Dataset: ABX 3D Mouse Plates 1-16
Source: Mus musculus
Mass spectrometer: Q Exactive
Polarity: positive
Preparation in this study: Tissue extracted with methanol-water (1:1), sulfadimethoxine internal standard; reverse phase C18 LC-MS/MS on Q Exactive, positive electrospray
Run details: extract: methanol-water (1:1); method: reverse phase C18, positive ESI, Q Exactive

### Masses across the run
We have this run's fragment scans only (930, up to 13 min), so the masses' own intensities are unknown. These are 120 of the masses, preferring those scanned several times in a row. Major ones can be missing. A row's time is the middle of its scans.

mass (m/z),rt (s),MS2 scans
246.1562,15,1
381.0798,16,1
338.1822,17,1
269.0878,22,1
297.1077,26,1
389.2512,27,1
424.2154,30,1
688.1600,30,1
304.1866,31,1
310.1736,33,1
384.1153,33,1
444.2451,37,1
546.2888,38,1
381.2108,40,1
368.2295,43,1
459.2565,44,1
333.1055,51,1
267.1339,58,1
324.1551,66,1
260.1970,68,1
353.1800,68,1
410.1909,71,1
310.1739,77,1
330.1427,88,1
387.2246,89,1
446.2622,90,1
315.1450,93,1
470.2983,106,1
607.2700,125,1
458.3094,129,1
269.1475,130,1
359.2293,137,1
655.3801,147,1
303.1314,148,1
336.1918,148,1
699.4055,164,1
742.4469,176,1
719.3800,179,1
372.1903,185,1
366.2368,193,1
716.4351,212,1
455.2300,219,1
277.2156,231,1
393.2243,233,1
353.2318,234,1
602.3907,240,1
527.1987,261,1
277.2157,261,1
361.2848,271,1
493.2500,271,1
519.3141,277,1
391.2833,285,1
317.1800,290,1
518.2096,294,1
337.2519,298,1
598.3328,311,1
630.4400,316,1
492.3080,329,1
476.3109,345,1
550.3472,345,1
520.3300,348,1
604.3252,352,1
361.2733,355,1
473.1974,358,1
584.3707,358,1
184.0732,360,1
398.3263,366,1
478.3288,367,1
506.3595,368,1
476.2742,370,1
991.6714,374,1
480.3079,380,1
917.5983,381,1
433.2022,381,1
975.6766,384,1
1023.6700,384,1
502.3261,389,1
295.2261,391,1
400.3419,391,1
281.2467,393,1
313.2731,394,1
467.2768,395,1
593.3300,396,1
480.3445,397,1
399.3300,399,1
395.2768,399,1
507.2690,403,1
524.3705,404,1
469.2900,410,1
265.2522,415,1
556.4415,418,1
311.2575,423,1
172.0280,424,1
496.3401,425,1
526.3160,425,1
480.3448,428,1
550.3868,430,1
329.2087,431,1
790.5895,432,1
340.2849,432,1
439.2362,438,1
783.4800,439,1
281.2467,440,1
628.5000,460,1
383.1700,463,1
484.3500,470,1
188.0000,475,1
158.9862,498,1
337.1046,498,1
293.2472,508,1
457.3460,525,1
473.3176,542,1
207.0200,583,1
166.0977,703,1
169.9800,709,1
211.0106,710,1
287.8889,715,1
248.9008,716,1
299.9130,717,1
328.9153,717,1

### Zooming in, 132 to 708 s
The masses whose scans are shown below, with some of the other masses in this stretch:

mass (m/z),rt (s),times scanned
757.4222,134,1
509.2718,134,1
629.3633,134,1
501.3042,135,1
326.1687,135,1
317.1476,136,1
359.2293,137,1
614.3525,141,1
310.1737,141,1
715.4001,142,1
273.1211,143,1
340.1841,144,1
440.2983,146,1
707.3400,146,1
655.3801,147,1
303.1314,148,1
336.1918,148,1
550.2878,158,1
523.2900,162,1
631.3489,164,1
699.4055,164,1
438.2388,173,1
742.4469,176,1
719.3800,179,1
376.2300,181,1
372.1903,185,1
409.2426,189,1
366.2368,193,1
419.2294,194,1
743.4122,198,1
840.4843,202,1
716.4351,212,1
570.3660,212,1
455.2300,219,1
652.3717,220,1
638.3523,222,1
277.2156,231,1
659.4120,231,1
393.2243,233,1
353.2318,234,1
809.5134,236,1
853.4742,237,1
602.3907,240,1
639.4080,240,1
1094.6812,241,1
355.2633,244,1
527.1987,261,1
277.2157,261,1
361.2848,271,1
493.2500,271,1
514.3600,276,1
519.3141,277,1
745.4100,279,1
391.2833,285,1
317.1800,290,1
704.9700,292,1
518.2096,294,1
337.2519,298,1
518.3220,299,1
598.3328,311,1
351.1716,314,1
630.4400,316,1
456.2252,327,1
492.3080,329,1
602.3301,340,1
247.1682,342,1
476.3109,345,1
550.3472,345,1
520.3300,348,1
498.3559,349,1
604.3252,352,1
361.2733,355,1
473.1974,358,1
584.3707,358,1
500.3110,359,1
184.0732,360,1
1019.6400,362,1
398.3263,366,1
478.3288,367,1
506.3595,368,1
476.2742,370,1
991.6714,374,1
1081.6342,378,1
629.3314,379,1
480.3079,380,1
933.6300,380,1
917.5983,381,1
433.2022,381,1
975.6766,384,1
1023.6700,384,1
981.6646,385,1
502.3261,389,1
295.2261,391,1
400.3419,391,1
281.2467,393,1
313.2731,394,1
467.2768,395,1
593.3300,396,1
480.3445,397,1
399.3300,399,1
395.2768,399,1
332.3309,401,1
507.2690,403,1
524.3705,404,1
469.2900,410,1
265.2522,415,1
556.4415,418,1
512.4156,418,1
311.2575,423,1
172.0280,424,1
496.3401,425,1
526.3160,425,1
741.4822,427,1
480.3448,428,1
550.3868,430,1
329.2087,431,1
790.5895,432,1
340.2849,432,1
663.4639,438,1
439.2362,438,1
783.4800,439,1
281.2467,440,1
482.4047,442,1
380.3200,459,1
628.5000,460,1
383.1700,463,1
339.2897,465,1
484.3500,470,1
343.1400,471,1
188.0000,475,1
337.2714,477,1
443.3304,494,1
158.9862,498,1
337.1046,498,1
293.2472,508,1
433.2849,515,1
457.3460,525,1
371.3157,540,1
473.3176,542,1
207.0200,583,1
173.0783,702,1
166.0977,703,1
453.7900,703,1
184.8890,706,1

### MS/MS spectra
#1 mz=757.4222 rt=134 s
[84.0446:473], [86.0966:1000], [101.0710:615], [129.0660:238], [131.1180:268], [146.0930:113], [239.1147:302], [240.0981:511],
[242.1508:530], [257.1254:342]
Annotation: Fragments with one fitting formula: 131.1180 C6H15N2O+, 129.0660 C5H9N2O2+, 101.0710 C4H9N2O+, 86.0966 C5H12N+, 84.0446 C4H6NO+.

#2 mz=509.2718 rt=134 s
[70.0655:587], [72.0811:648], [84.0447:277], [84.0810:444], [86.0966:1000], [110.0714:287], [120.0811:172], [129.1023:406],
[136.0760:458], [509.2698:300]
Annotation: Best ion formula, uncertain: C21H38N6NaO7+. This ion alone may not settle the call. (p = 0.60).
Peak formulas, by exact mass: 70.0655 = C4H8N+ | 72.0811 = C4H10N+ | 84.0447 = C4H6NO+ | 84.0810 = C5H10N+ | 86.0966 = C5H12N+ | 110.0714 = C5H8N3+ | 120.0811 = C8H10N+ | 129.1023 = C6H13N2O+ | 136.0760 = C8H10NO+ | 509.2698 = C21H38N6NaO7+ (precursor)

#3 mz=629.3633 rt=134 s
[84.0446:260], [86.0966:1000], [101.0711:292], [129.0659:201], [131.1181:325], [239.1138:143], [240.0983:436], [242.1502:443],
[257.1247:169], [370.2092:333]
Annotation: Likely formula C27H48N8O9 ([M+H]+, ion C27H49N8O9+). (p = 0.88). Class: Polypeptides.
Peak formulas, by exact mass: 84.0446 = C4H6NO+ | 86.0966 = C5H12N+ | 101.0711 = C4H9N2O+ | 129.0659 = C5H9N2O2+ | 131.1181 = C6H15N2O+ | 240.0983 = C10H14N3O4+ | 242.1502 = C11H20N3O3+ | 257.1247 = C10H17N4O4+

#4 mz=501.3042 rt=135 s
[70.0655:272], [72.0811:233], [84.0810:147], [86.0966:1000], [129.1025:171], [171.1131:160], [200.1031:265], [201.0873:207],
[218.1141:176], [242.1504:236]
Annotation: Likely formula C22H40N6O7 ([M+H]+, ion C22H41N6O7+). (p = 0.73). Class: Carboxylic acids and derivatives.
Peak formulas, by exact mass: 70.0655 = C4H8N+ | 72.0811 = C4H10N+ | 84.0810 = C5H10N+ | 86.0966 = C5H12N+ | 129.1025 = C6H13N2O+ | 171.1131 = C8H15N2O2+ | 200.1031 = C8H14N3O3+ | 201.0873 = C8H13N2O4+ | 218.1141 = C8H16N3O4+ | 242.1504 = C11H20N3O3+

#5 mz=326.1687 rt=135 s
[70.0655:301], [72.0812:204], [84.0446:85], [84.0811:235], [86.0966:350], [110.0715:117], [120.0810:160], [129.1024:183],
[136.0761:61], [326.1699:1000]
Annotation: Likely formula C13H25N3O5 ([M+Na]+, ion C13H25N3NaO5+). This ion alone may not settle the call. (p = 0.81).
Peak formulas, by exact mass: 70.0655 = C4H8N+ | 72.0812 = C4H10N+ | 84.0446 = C4H6NO+ | 84.0811 = C5H10N+ | 86.0966 = C5H12N+ | 110.0715 = C5H8N3+ | 120.0810 = C8H10N+ | 129.1024 = C6H13N2O+ | 136.0761 = C8H10NO+ | 326.1699 = C13H25N3NaO5+ (precursor)

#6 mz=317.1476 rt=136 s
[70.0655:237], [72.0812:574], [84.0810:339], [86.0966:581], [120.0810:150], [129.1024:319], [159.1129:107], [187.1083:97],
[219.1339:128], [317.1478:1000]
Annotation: Best ion formula, uncertain: C15H22N2NaO4+. This ion alone may not settle the call. (p = 0.57).
Peak formulas, by exact mass: 70.0655 = C4H8N+ | 72.0812 = C4H10N+ | 84.0810 = C5H10N+ | 86.0966 = C5H12N+ | 120.0810 = C8H10N+ | 129.1024 = C6H13N2O+ | 159.1129 = C7H15N2O2+ | 187.1083 = C8H15N2O3+ | 219.1339 = C9H19N2O4+ | 317.1478 = C15H22N2NaO4+ (precursor)

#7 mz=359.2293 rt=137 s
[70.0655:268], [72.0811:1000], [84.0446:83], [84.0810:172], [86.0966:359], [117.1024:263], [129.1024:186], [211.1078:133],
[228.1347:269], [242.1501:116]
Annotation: [M+H]+ of C16H30N4O5; a weak lead is Val-Gln-Ile, CCC(C)C(NC(=O)C(CCC(N)=O)NC(=O)C(N)C(C)C)C(=O)O or something close to it. (p = 0.50).
Peak formulas, by exact mass: 70.0655 = C4H8N+ | 72.0811 = C4H10N+ | 84.0446 = C4H6NO+ | 84.0810 = C5H10N+ | 86.0966 = C5H12N+ | 117.1024 = C5H13N2O+ | 129.1024 = C6H13N2O+ | 211.1078 = C10H15N2O3+ | 228.1347 = C10H18N3O3+ | 242.1501 = C11H20N3O3+
Ranked candidates for C16H30N4O5 [M+H]+: Val-Gln-Ile, CCC(C)C(NC(=O)C(CCC(N)=O)NC(=O)C(N)C(C)C)C(=O)O: 0.15 | Val-Gln-Leu, CC(C)CC(NC(=O)C(CCC(N)=O)NC(=O)C(N)C(C)C)C(=O)O: 0.13 | other: 0.72

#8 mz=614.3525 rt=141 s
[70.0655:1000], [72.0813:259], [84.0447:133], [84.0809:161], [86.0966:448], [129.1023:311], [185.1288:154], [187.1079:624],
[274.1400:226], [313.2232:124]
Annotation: Likely formula C27H47N7O9 ([M+H]+, ion C27H48N7O9+). (p = 0.86). Class: Polypeptides.
Peak formulas, by exact mass: 70.0655 = C4H8N+ | 72.0813 = C4H10N+ | 84.0447 = C4H6NO+ | 84.0809 = C5H10N+ | 86.0966 = C5H12N+ | 129.1023 = C6H13N2O+ | 185.1288 = C9H17N2O2+ | 187.1079 = C8H15N2O3+ | 274.1400 = C11H20N3O5+ | 313.2232 = C15H29N4O3+
Ranked candidates for C27H47N7O9 [M+H]+: CC(C)CC(N)C(=O)NC(C)C(=O)NCC(=O)NC(C(=O)NC(CO)C(=O)N1CCCC1C(=O)NC(C)C(=O)O)C(C)C (in silico): 0.11 | other: 0.89

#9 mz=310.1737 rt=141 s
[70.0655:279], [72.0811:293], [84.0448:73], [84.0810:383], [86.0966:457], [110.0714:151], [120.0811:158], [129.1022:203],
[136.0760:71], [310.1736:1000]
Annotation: Best ion formula, uncertain: C13H25N3NaO4+. (p = 0.51).
Peak formulas, by exact mass: 70.0655 = C4H8N+ | 72.0811 = C4H10N+ | 84.0448 = C4H6NO+ | 84.0810 = C5H10N+ | 86.0966 = C5H12N+ | 110.0714 = C5H8N3+ | 120.0811 = C8H10N+ | 129.1022 = C6H13N2O+ | 136.0760 = C8H10NO+ | 310.1736 = C13H25N3NaO4+ (precursor)

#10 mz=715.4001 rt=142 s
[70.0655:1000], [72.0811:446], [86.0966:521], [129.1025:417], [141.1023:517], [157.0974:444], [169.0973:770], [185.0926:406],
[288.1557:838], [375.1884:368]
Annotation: Best ion formula, uncertain: C31H55N8O11+. (p = 0.69).
Peak formulas, by exact mass: 70.0655 = C4H8N+ | 72.0811 = C4H10N+ | 86.0966 = C5H12N+ | 129.1025 = C6H13N2O+ | 141.1023 = C7H13N2O+ | 157.0974 = C7H13N2O2+ | 169.0973 = C8H13N2O2+ | 185.0926 = C8H13N2O3+
Ranked candidates for C31H54N8O11 [M+H]+: CC(C)CC(N)C(=O)NC(C)C(=O)NCC(=O)NC(C(=O)NC(CO)C(=O)N1CCCC1C(=O)NC(C)C(=O)NC(C(=O)O)C(C)O)C(C)C (in silico): 0.12 | other: 0.88

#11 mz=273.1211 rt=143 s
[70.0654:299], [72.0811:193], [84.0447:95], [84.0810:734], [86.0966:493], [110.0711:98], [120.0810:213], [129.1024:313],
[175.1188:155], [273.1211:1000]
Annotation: [M+Na]+ of C13H18N2O3; a weak lead is COC(=O)C(Cc1ccccc1)NC(=O)C(C)N or something close to it. (p = 0.54). Class: Carboxylic acids and derivatives. This ion alone may not settle the call.
Peak formulas, by exact mass: 70.0654 = C4H8N+ | 72.0811 = C4H10N+ | 84.0447 = C4H6NO+ | 84.0810 = C5H10N+ | 86.0966 = C5H12N+ | 120.0810 = C8H10N+ | 129.1024 = C6H13N2O+ | 273.1211 = C13H18N2NaO3+ (precursor)

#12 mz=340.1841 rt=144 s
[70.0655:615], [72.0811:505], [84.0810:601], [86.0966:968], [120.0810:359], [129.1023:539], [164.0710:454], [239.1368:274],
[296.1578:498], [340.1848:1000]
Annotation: Fragments with one fitting formula: 129.1023 C6H13N2O+, 120.0810 C8H10N+, 86.0966 C5H12N+, 84.0810 C5H10N+, 72.0811 C4H10N+, 70.0655 C4H8N+.

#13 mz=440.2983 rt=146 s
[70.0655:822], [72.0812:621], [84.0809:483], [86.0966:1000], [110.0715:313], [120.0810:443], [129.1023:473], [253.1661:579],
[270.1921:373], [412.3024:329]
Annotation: Best ion formula, uncertain: C20H38N7O4+. This ion alone may not settle the call. (p = 0.56).
Peak formulas, by exact mass: 70.0655 = C4H8N+ | 72.0812 = C4H10N+ | 84.0809 = C5H10N+ | 86.0966 = C5H12N+ | 110.0715 = C5H8N3+ | 120.0810 = C8H10N+ | 129.1023 = C6H13N2O+ | 253.1661 = C12H21N4O2+ | 270.1921 = C12H24N5O2+ | 412.3024 = C19H38N7O3+

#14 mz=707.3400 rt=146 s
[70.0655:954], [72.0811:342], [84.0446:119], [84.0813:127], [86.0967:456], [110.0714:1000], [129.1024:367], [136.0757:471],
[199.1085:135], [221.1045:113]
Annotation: Fragments with one fitting formula: 136.0757 C8H10NO+, 129.1024 C6H13N2O+, 110.0714 C5H8N3+, 86.0967 C5H12N+, 84.0813 C5H10N+, 84.0446 C4H6NO+, 72.0811 C4H10N+, 70.0655 C4H8N+.

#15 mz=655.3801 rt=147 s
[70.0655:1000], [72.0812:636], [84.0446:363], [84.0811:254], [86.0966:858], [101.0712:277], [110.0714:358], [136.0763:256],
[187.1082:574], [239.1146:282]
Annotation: Best ion formula, uncertain: C29H51N8O9+. (p = 0.69).
Peak formulas, by exact mass: 70.0655 = C4H8N+ | 72.0812 = C4H10N+ | 84.0446 = C4H6NO+ | 84.0811 = C5H10N+ | 86.0966 = C5H12N+ | 101.0712 = C4H9N2O+ | 110.0714 = C5H8N3+ | 136.0763 = C8H10NO+ | 187.1082 = C8H15N2O3+ | 239.1146 = C10H15N4O3+

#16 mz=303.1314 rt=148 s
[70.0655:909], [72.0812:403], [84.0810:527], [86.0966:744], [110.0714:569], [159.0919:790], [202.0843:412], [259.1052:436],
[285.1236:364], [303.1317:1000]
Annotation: Likely formula C14H20N2O4 ([M+Na]+, ion C14H20N2NaO4+). (p = 0.80).
Peak formulas, by exact mass: 70.0655 = C4H8N+ | 72.0812 = C4H10N+ | 84.0810 = C5H10N+ | 86.0966 = C5H12N+ | 159.0919 = C10H11N2+ | 202.0843 = C10H13NNaO2+ | 259.1052 = C12H16N2NaO3+ | 303.1317 = C14H20N2NaO4+ (precursor)
Ranked candidates for C14H20N2O4 [M+Na]+: COC(=O)C(Cc1ccccc1)NC(=O)C(N)C(C)O (in silico): 0.17 | other: 0.83

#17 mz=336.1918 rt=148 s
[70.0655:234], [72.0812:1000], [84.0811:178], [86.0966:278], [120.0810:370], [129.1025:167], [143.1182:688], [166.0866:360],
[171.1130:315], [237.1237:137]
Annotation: [M+H]+ of C17H25N3O4; a weak lead is Ala-Val-Phe, CC(N)C(=O)NC(C(=O)NC(Cc1ccccc1)C(=O)O)C(C)C or something close to it. (p = 0.53). Class: Polypeptides.
Peak formulas, by exact mass: 70.0655 = C4H8N+ | 72.0812 = C4H10N+ | 84.0811 = C5H10N+ | 86.0966 = C5H12N+ | 120.0810 = C8H10N+ | 129.1025 = C6H13N2O+ | 143.1182 = C7H15N2O+ | 166.0866 = C9H12NO2+ | 171.1130 = C8H15N2O2+ | 237.1237 = C12H17N2O3+
Ranked candidates for C17H25N3O4 [M+H]+: Ala-Val-Phe, CC(N)C(=O)NC(C(=O)NC(Cc1ccccc1)C(=O)O)C(C)C: 0.25 | Val-Ala-Phe, CC(NC(=O)C(N)C(C)C)C(=O)NC(Cc1ccccc1)C(=O)O: 0.07 | other: 0.68

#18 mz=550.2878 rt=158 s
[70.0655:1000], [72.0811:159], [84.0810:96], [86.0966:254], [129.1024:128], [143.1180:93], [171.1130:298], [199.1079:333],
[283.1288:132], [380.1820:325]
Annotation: Fragments with one fitting formula: 171.1130 C8H15N2O2+, 143.1180 C7H15N2O+, 129.1024 C6H13N2O+, 86.0966 C5H12N+, 84.0810 C5H10N+, 72.0811 C4H10N+, 70.0655 C4H8N+.

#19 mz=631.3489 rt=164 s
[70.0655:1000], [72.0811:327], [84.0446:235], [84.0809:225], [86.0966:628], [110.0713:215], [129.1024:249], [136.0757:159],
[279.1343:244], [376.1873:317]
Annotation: Fragments with one fitting formula: 136.0757 C8H10NO+, 129.1024 C6H13N2O+, 110.0713 C5H8N3+, 86.0966 C5H12N+, 84.0809 C5H10N+, 84.0446 C4H6NO+, 72.0811 C4H10N+, 70.0655 C4H8N+.

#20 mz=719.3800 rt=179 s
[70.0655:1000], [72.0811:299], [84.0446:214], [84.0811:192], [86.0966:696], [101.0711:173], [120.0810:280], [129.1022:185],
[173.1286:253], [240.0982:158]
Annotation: Best ion formula, uncertain: C31H55N6O13+. The call may need more than this one scan. (p = 0.62).
Peak formulas, by exact mass: 70.0655 = C4H8N+ | 72.0811 = C4H10N+ | 84.0446 = C4H6NO+ | 84.0811 = C5H10N+ | 86.0966 = C5H12N+ | 101.0711 = C4H9N2O+ | 120.0810 = C8H10N+ | 129.1022 = C6H13N2O+ | 173.1286 = C8H17N2O2+ | 240.0982 = C10H14N3O4+

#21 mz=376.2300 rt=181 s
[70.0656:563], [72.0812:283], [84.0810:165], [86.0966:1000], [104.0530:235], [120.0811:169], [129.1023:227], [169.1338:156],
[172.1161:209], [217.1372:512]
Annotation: Fragments with one fitting formula: 169.1338 C9H17N2O+, 129.1023 C6H13N2O+, 120.0811 C8H10N+, 86.0966 C5H12N+, 84.0810 C5H10N+, 72.0812 C4H10N+, 70.0656 C4H8N+.

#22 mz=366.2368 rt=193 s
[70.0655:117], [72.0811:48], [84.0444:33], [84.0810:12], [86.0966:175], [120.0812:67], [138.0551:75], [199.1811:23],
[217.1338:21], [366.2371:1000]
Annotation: Likely formula C17H33N3O4 ([M+Na]+, ion C17H33N3NaO4+). This ion alone may not settle the call. (p = 0.74).
Peak formulas, by exact mass: 70.0655 = C4H8N+ | 72.0811 = C4H10N+ | 84.0444 = C4H6NO+ | 84.0810 = C5H10N+ | 86.0966 = C5H12N+ | 120.0812 = C8H10N+ | 138.0551 = C7H8NO2+ | 199.1811 = C11H23N2O+ | 366.2371 = C17H33N3NaO4+ (precursor)

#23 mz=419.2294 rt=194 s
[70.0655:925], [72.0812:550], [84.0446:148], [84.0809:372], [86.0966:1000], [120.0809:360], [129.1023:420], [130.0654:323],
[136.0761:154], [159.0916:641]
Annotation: Best ion formula, uncertain: C21H31N4O5+. (p = 0.68).
Peak formulas, by exact mass: 70.0655 = C4H8N+ | 72.0812 = C4H10N+ | 84.0446 = C4H6NO+ | 84.0809 = C5H10N+ | 86.0966 = C5H12N+ | 120.0809 = C8H10N+ | 129.1023 = C6H13N2O+ | 130.0654 = C9H8N+ | 136.0761 = C8H10NO+ | 159.0916 = C10H11N2+

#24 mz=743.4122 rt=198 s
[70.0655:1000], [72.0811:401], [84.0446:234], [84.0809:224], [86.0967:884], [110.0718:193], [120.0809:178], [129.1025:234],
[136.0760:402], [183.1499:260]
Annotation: Fragments with one fitting formula: 136.0760 C8H10NO+, 129.1025 C6H13N2O+, 120.0809 C8H10N+, 86.0967 C5H12N+, 84.0809 C5H10N+, 84.0446 C4H6NO+, 72.0811 C4H10N+, 70.0655 C4H8N+.

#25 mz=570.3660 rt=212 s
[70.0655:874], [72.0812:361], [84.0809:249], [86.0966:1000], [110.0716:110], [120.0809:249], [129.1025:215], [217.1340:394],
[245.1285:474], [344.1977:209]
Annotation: Fragments with one fitting formula: 129.1025 C6H13N2O+, 120.0809 C8H10N+, 86.0966 C5H12N+, 84.0809 C5H10N+, 72.0812 C4H10N+, 70.0655 C4H8N+.

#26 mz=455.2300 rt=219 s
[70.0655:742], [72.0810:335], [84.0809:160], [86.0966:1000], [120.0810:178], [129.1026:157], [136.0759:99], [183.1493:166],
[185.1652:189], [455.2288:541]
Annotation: Fragments with one fitting formula: 136.0759 C8H10NO+, 129.1026 C6H13N2O+, 120.0810 C8H10N+, 86.0966 C5H12N+, 84.0809 C5H10N+, 72.0810 C4H10N+, 70.0655 C4H8N+.

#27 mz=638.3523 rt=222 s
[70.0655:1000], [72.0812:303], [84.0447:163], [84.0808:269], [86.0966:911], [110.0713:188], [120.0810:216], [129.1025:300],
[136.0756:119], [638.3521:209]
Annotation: Likely formula C32H49N5O7 ([M+Na]+, ion C32H49N5NaO7+). This ion alone may not settle the call. (p = 0.75).
Peak formulas, by exact mass: 70.0655 = C4H8N+ | 72.0812 = C4H10N+ | 84.0447 = C4H6NO+ | 84.0808 = C5H10N+ | 86.0966 = C5H12N+ | 110.0713 = C5H8N3+ | 120.0810 = C8H10N+ | 129.1025 = C6H13N2O+ | 136.0756 = C8H10NO+ | 638.3521 = C32H49N5NaO7+ (precursor)

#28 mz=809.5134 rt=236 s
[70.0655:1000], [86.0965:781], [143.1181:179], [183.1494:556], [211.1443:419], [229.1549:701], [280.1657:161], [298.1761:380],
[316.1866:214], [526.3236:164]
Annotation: [M+H]+ of C39H68N8O10; a weak lead is CCC(C)C(NC(=O)C(N)CO)C(=O)NC(C(=O)N1CCCC1C(=O)NCC(=O)NC(CC(C)C)C(=O)N1CCCC1C(=O)NC(CC(C)C)C(=O)O)C(C)CC or something close to it. (p = 0.51).
Peak formulas, by exact mass: 70.0655 = C4H8N+ | 86.0965 = C5H12N+ | 143.1181 = C7H15N2O+ | 183.1494 = C10H19N2O+ | 211.1443 = C11H19N2O2+ | 229.1549 = C11H21N2O3+ | 280.1657 = C14H22N3O3+ | 298.1761 = C14H24N3O4+ | 316.1866 = C14H26N3O5+ | 526.3236 = C25H44N5O7+

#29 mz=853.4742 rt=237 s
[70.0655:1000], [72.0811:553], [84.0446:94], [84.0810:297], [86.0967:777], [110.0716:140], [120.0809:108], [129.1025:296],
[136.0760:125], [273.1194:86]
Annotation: Elutes with scan 28, and the two masses fit one molecule, C39H68N8O10, as [M+H]+ there and [M+2Na-H]+ here. Going by this scan only: Best ion formula, uncertain: C43H63N8O10+. The selected precursor is its M+2 isotope peak. (p = 0.63)

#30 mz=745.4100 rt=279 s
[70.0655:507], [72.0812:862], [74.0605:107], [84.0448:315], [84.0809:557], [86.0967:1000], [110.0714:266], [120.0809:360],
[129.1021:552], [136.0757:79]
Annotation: Fragments with one fitting formula: 136.0757 C8H10NO+, 120.0809 C8H10N+, 110.0714 C5H8N3+, 86.0967 C5H12N+, 84.0809 C5H10N+, 84.0448 C4H6NO+, 74.0605 C3H8NO+, 72.0812 C4H10N+, 70.0655 C4H8N+.

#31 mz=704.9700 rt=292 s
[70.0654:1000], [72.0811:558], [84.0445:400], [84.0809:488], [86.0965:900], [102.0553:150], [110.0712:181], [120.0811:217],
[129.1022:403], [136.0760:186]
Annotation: Fragments with one fitting formula: 136.0760 C8H10NO+, 129.1022 C6H13N2O+, 120.0811 C8H10N+, 110.0712 C5H8N3+, 102.0553 C4H8NO2+, 86.0965 C5H12N+, 84.0809 C5H10N+, 84.0445 C4H6NO+, 72.0811 C4H10N+, 70.0654 C4H8N+.

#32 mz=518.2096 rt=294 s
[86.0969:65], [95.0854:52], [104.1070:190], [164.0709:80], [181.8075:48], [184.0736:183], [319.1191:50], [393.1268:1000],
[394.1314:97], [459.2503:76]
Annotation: Fragments with one fitting formula: 104.1070 C5H14NO+, 95.0854 C7H11+, 86.0969 C5H12N+.

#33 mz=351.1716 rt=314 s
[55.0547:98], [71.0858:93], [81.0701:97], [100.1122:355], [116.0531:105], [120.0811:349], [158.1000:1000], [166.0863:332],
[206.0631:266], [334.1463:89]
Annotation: Fragments with one fitting formula: 120.0811 C8H10N+, 100.1122 C6H14N+, 81.0701 C6H9+, 71.0858 C5H11+, 55.0547 C4H7+.

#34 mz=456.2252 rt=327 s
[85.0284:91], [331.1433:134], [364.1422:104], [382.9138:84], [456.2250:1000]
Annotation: Best ion formula, uncertain: C26H31N3NaO3+. (p = 0.64).
Peak formulas, by exact mass: 85.0284 = C4H5O2+ | 456.2250 = C26H31N3NaO3+ (precursor)

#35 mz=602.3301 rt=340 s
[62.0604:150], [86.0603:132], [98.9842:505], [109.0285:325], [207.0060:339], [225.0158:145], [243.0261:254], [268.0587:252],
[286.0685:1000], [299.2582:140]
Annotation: Formula candidates: C31H49NNaO9+ 0.49. Fragments with one fitting formula: 109.0285 C6H5O2+, 86.0603 C4H8NO+, 62.0604 C2H8NO+.

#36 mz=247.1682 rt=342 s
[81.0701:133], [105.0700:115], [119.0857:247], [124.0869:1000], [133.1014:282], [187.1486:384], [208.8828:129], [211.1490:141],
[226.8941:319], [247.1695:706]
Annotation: Composition C16H23O2+; not identified further. (p = 1.00).
Peak formulas, by exact mass: 81.0701 = C6H9+ | 105.0700 = C8H9+ | 119.0857 = C9H11+ | 133.1014 = C10H13+ | 187.1486 = C14H19+ | 211.1490 = C16H19+ | 247.1695 = C16H23O2+ (precursor)

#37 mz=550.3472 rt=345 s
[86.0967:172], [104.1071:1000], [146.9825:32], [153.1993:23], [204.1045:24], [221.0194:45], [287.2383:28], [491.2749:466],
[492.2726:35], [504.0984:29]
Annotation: Formula candidates: C25H54NNaO8P+ 0.57. Top candidate: [M+Na]+ of C25H54NO8P. Under C25H54NNaO8P+: assigned product ions: 491.2749 C22H45NaO8P+, 221.0194 C5H11NaO6P+, 104.1071 C5H14NO+, 86.0967 C5H12N+. Losses from the precursor: C3H9N to 491.2749.

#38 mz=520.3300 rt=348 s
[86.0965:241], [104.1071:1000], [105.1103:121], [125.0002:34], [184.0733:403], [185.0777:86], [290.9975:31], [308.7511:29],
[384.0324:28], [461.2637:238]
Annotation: Fragments with one fitting formula: 104.1071 C5H14NO+, 86.0965 C5H12N+.

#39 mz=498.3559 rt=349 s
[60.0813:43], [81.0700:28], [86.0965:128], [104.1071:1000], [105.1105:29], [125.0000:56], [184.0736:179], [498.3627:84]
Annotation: Likely formula C24H52NO7P ([M+H]+, ion C24H53NO7P+). (p = 0.98). Class: Glycerophospholipids.
Peak formulas, by exact mass: 60.0813 = C3H10N+ | 86.0965 = C5H12N+ | 104.1071 = C5H14NO+ | 125.0000 = C2H6O4P+ | 184.0736 = C5H15NO4P+

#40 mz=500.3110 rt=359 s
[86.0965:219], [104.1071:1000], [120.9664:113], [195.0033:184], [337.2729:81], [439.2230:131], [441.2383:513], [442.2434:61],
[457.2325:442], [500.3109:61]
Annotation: A weak lead: LPC O-16:2, C24H48NO6P, [M+Na]+. (p = 0.59).
Peak formulas, by exact mass: 86.0965 = C5H12N+ | 104.1071 = C5H14NO+ | 195.0033 = C3H9NaO6P+ | 441.2383 = C21H39NaO6P+ | 500.3109 = C24H48NNaO6P+ (precursor)

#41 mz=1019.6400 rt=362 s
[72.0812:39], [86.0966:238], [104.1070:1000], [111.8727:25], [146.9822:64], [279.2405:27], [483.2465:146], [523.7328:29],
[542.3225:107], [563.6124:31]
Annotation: Fragments with one fitting formula: 104.1070 C5H14NO+, 86.0966 C5H12N+.

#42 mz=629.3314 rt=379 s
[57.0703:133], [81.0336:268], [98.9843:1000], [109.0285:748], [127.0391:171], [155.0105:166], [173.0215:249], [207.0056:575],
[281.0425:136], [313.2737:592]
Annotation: Formula candidates: C28H54O13P+ 0.11. Fragments with one fitting formula: 127.0391 C6H7O3+, 109.0285 C6H5O2+, 81.0336 C5H5O+, 57.0703 C4H9+.

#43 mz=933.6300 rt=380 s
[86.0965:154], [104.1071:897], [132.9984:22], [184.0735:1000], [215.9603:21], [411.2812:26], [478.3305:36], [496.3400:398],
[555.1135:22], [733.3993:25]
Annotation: Fragments with one fitting formula: 104.1071 C5H14NO+, 86.0965 C5H12N+.

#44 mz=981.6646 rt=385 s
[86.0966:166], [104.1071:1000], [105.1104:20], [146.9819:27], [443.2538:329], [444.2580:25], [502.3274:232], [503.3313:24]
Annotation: Probably LPC O-16:1, C24H50NO6P, as [2M+Na]+. This ion alone may not settle the call. (p = 0.77).
Peak formulas, by exact mass: 86.0966 = C5H12N+ | 104.1071 = C5H14NO+

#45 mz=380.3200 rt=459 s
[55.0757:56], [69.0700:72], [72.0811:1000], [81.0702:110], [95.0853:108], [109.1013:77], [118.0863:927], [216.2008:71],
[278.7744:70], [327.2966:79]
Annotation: Fragments with one fitting formula: 118.0863 C5H12NO2+, 109.1013 C8H13+, 95.0853 C7H11+, 81.0702 C6H9+, 72.0811 C4H10N+, 69.0700 C5H9+.

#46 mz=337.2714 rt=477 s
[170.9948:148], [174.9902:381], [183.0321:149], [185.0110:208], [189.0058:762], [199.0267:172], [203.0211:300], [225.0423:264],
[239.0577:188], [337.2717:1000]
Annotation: Unknown.

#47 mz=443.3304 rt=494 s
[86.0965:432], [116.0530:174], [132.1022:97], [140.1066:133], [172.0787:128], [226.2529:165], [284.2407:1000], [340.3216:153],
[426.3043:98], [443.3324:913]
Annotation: Best ion formula, uncertain: C24H47N2O3S+. (p = 0.70).
Peak formulas, by exact mass: 86.0965 = C5H12N+ | 116.0530 = C5H10NS+ | 132.1022 = C6H14NO2+ | 140.1066 = C8H14NO+ | 172.0787 = C8H14NOS+ | 226.2529 = C15H32N+ | 284.2407 = C17H34NS+ | 340.3216 = C21H42NO2+ | 426.3043 = C24H44NO3S+ | 443.3324 = C24H47N2O3S+ (precursor)

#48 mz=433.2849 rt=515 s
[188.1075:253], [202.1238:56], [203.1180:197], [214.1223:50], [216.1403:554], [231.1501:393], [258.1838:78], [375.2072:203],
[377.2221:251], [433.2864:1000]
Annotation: Composition C28H37N2O2+; not identified further. (p = 0.99). Class: Quinolines and derivatives.
Peak formulas, by exact mass: 188.1075 = C12H14NO+ | 202.1238 = C13H16NO+ | 203.1180 = C12H15N2O+ | 214.1223 = C14H16NO+ | 231.1501 = C14H19N2O+ | 375.2072 = C24H27N2O2+ | 377.2221 = C24H29N2O2+ | 433.2864 = C28H37N2O2+ (precursor)

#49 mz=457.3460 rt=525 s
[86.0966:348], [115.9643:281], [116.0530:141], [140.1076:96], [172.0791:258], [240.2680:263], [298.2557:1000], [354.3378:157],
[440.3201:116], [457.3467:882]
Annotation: Likely formula C25H48N2O3S ([M+H]+, ion C25H49N2O3S+). (p = 0.94). Class: Carboxylic acids and derivatives.
Peak formulas, by exact mass: 86.0966 = C5H12N+ | 116.0530 = C5H10NS+ | 140.1076 = C8H14NO+ | 172.0791 = C8H14NOS+ | 240.2680 = C16H34N+ | 298.2557 = C18H36NS+ | 354.3378 = C22H44NO2+ | 440.3201 = C25H46NO3S+ | 457.3467 = C25H49N2O3S+ (precursor)

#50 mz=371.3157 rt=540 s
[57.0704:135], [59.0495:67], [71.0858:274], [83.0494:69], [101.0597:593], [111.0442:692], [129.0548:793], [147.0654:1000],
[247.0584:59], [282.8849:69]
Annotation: [M+H]+, C22H42O4, CCCCC(CC)COC(=O)CCCCC(=O)OCC(CC)CCCC, Di(2-ethylhexyl) adipate [level 2]. Belongs to Fatty Acyls.
Peak formulas, by exact mass: 57.0704 = C4H9+ | 59.0495 = C3H7O+ | 71.0858 = C5H11+ | 83.0494 = C5H7O+ | 101.0597 = C5H9O2+ | 111.0442 = C6H7O2+ | 129.0548 = C6H9O3+ | 147.0654 = C6H11O4+

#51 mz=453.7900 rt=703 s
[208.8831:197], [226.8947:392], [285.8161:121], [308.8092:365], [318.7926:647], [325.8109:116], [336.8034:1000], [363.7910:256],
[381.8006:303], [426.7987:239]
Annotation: Reads as inorganic or metal-containing ion. (p = 0.80)

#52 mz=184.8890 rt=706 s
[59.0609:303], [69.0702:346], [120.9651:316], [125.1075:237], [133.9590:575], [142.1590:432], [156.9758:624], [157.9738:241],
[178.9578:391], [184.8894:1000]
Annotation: Reads as inorganic or metal-containing ion. This scan alone may not settle the call. (p = 0.78)

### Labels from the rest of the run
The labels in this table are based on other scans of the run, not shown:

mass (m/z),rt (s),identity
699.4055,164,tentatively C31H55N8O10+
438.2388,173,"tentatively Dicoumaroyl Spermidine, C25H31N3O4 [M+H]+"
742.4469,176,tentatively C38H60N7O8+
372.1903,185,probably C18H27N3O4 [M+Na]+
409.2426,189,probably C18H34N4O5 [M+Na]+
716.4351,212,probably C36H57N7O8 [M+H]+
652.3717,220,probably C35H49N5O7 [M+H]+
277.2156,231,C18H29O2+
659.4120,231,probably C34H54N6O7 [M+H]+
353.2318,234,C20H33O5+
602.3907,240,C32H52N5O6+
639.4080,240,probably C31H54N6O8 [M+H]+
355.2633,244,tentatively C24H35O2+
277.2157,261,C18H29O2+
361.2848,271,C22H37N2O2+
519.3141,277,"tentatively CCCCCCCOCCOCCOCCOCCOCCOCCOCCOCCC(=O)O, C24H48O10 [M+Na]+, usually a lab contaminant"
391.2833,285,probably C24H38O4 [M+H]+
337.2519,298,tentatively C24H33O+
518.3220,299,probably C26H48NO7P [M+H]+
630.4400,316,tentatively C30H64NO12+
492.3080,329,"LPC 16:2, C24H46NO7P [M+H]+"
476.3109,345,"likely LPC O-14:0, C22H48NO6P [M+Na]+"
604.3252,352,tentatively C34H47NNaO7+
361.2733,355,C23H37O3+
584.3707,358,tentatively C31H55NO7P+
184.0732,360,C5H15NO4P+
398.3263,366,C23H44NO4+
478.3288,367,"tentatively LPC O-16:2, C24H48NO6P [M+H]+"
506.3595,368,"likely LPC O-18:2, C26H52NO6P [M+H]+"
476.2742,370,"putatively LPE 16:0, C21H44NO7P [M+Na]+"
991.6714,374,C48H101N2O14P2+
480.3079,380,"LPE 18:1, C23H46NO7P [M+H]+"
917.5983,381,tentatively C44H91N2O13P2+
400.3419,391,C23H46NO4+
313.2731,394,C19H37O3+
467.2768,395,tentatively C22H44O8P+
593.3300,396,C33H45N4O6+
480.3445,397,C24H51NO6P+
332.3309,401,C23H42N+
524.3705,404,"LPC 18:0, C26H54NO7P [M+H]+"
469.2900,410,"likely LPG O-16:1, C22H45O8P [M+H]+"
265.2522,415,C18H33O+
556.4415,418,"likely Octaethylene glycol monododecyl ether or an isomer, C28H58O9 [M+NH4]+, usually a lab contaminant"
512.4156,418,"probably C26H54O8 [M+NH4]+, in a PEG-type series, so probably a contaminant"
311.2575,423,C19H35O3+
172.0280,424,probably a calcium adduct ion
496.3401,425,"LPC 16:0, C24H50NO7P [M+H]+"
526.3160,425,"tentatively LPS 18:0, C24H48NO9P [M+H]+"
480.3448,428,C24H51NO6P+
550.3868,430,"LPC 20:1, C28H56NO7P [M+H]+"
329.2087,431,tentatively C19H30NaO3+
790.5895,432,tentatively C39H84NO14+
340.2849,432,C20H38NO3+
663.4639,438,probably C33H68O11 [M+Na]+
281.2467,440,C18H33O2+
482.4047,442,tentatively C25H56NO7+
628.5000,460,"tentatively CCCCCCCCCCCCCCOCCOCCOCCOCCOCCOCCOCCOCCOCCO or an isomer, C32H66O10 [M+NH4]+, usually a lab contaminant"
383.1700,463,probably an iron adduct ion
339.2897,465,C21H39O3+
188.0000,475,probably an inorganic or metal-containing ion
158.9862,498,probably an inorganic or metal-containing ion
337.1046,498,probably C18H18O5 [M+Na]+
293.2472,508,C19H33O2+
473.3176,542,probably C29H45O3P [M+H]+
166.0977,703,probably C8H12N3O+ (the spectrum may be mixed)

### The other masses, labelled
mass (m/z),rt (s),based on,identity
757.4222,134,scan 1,unknown
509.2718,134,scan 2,tentatively C21H38N6NaO7+
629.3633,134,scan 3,probably C27H48N8O9 [M+H]+
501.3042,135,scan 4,probably C22H40N6O7 [M+H]+
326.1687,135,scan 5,probably C13H25N3O5 [M+Na]+
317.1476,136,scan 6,tentatively C15H22N2NaO4+
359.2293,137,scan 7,"tentatively Val-Gln-Ile or an isomer, C16H30N4O5 [M+H]+"
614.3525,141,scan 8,probably C27H47N7O9 [M+H]+
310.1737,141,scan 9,tentatively C13H25N3NaO4+
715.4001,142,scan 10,tentatively C31H55N8O11+
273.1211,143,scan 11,"tentatively COC(=O)C(Cc1ccccc1)NC(=O)C(C)N or an isomer, C13H18N2O3 [M+Na]+"
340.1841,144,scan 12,unknown
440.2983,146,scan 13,tentatively C20H38N7O4+
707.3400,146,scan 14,unknown
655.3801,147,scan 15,tentatively C29H51N8O9+
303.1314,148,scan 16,probably C14H20N2O4 [M+Na]+
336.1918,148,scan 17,"tentatively Ala-Val-Phe or an isomer, C17H25N3O4 [M+H]+"
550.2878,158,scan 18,unknown
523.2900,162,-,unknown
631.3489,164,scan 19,unknown
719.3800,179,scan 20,tentatively C31H55N6O13+
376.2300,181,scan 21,unknown
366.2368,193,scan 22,probably C17H33N3O4 [M+Na]+
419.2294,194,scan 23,tentatively C21H31N4O5+
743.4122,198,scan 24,unknown
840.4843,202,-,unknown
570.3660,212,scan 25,unknown
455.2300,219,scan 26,unknown
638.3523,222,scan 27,probably C32H49N5O7 [M+Na]+
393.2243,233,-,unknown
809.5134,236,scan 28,"tentatively CCC(C)C(NC(=O)C(N)CO)C(=O)NC(C(=O)N1CCCC1C(=O)NCC(=O)NC(CC(C)C)C(=O)N1CCCC1C(=O)NC(CC(C)C)C(=O)O)C(C)CC or an isomer, C39H68N8O10 [M+H]+"
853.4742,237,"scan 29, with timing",probably [M+2Na-H]+ of the molecule that gives 809.5134 (C39H68N8O10)
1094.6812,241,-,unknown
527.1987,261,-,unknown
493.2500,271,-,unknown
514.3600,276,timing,"probably [M+NH4]+ of the molecule that gives 519.3141 (tentatively CCCCCCCOCCOCCOCCOCCOCCOCCOCCOCCC(=O)O), usually a lab contaminant"
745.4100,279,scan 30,unknown
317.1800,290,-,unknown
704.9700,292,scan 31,unknown
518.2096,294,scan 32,unknown
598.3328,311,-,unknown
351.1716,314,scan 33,unknown
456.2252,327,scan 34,tentatively C26H31N3NaO3+
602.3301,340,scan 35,unknown
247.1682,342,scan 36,C16H23O2+
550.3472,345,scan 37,unknown
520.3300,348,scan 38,unknown
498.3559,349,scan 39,probably C24H52NO7P [M+H]+
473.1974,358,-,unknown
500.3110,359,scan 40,"tentatively LPC O-16:2, C24H48NO6P [M+Na]+"
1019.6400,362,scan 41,unknown
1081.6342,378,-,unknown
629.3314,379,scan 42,unknown
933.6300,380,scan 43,unknown
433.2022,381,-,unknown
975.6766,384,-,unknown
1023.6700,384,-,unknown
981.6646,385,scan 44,"likely LPC O-16:1, C24H50NO6P [2M+Na]+"
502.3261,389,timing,probably [M+Na]+ of the molecule that gives 981.6646 (likely LPC O-16:1)
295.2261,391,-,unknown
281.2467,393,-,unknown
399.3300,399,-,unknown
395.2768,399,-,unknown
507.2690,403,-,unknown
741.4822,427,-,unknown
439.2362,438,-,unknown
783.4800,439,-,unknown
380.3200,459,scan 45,unknown
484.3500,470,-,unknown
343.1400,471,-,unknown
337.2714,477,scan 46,unknown
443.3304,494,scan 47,tentatively C24H47N2O3S+
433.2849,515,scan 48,C28H37N2O2+
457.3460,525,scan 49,probably C25H48N2O3S [M+H]+
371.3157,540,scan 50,"putatively Di(2-ethylhexyl) adipate, C22H42O4 [M+H]+, usually a lab contaminant"
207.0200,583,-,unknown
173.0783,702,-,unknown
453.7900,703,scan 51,probably an inorganic or metal-containing ion
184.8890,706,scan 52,probably an inorganic or metal-containing ion

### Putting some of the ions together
- At 236 s, 2 masses probably come from one molecule, tentatively CCC(C)C(NC(=O)C(N)CO)C(=O)NC(C(=O)N1CCCC1C(=O)NCC(=O)NC(CC(C)C)C(=O)N1CCCC1C(=O)NC(CC(C)C)C(=O)O)C(C)CC or an isomer (C39H68N8O10): 809.5134 [M+H]+ and 853.4742 [M+2Na-H]+.
- At 277 s, 2 masses probably come from one molecule, tentatively CCCCCCCOCCOCCOCCOCCOCCOCCOCCOCCC(=O)O (C24H48O10), usually a lab contaminant: 519.3141 [M+Na]+ and 514.3600 [M+NH4]+.
- At 385 s, 2 masses probably come from one molecule, likely LPC O-16:1 (C24H50NO6P): 981.6646 [2M+Na]+ and 502.3261 [M+Na]+.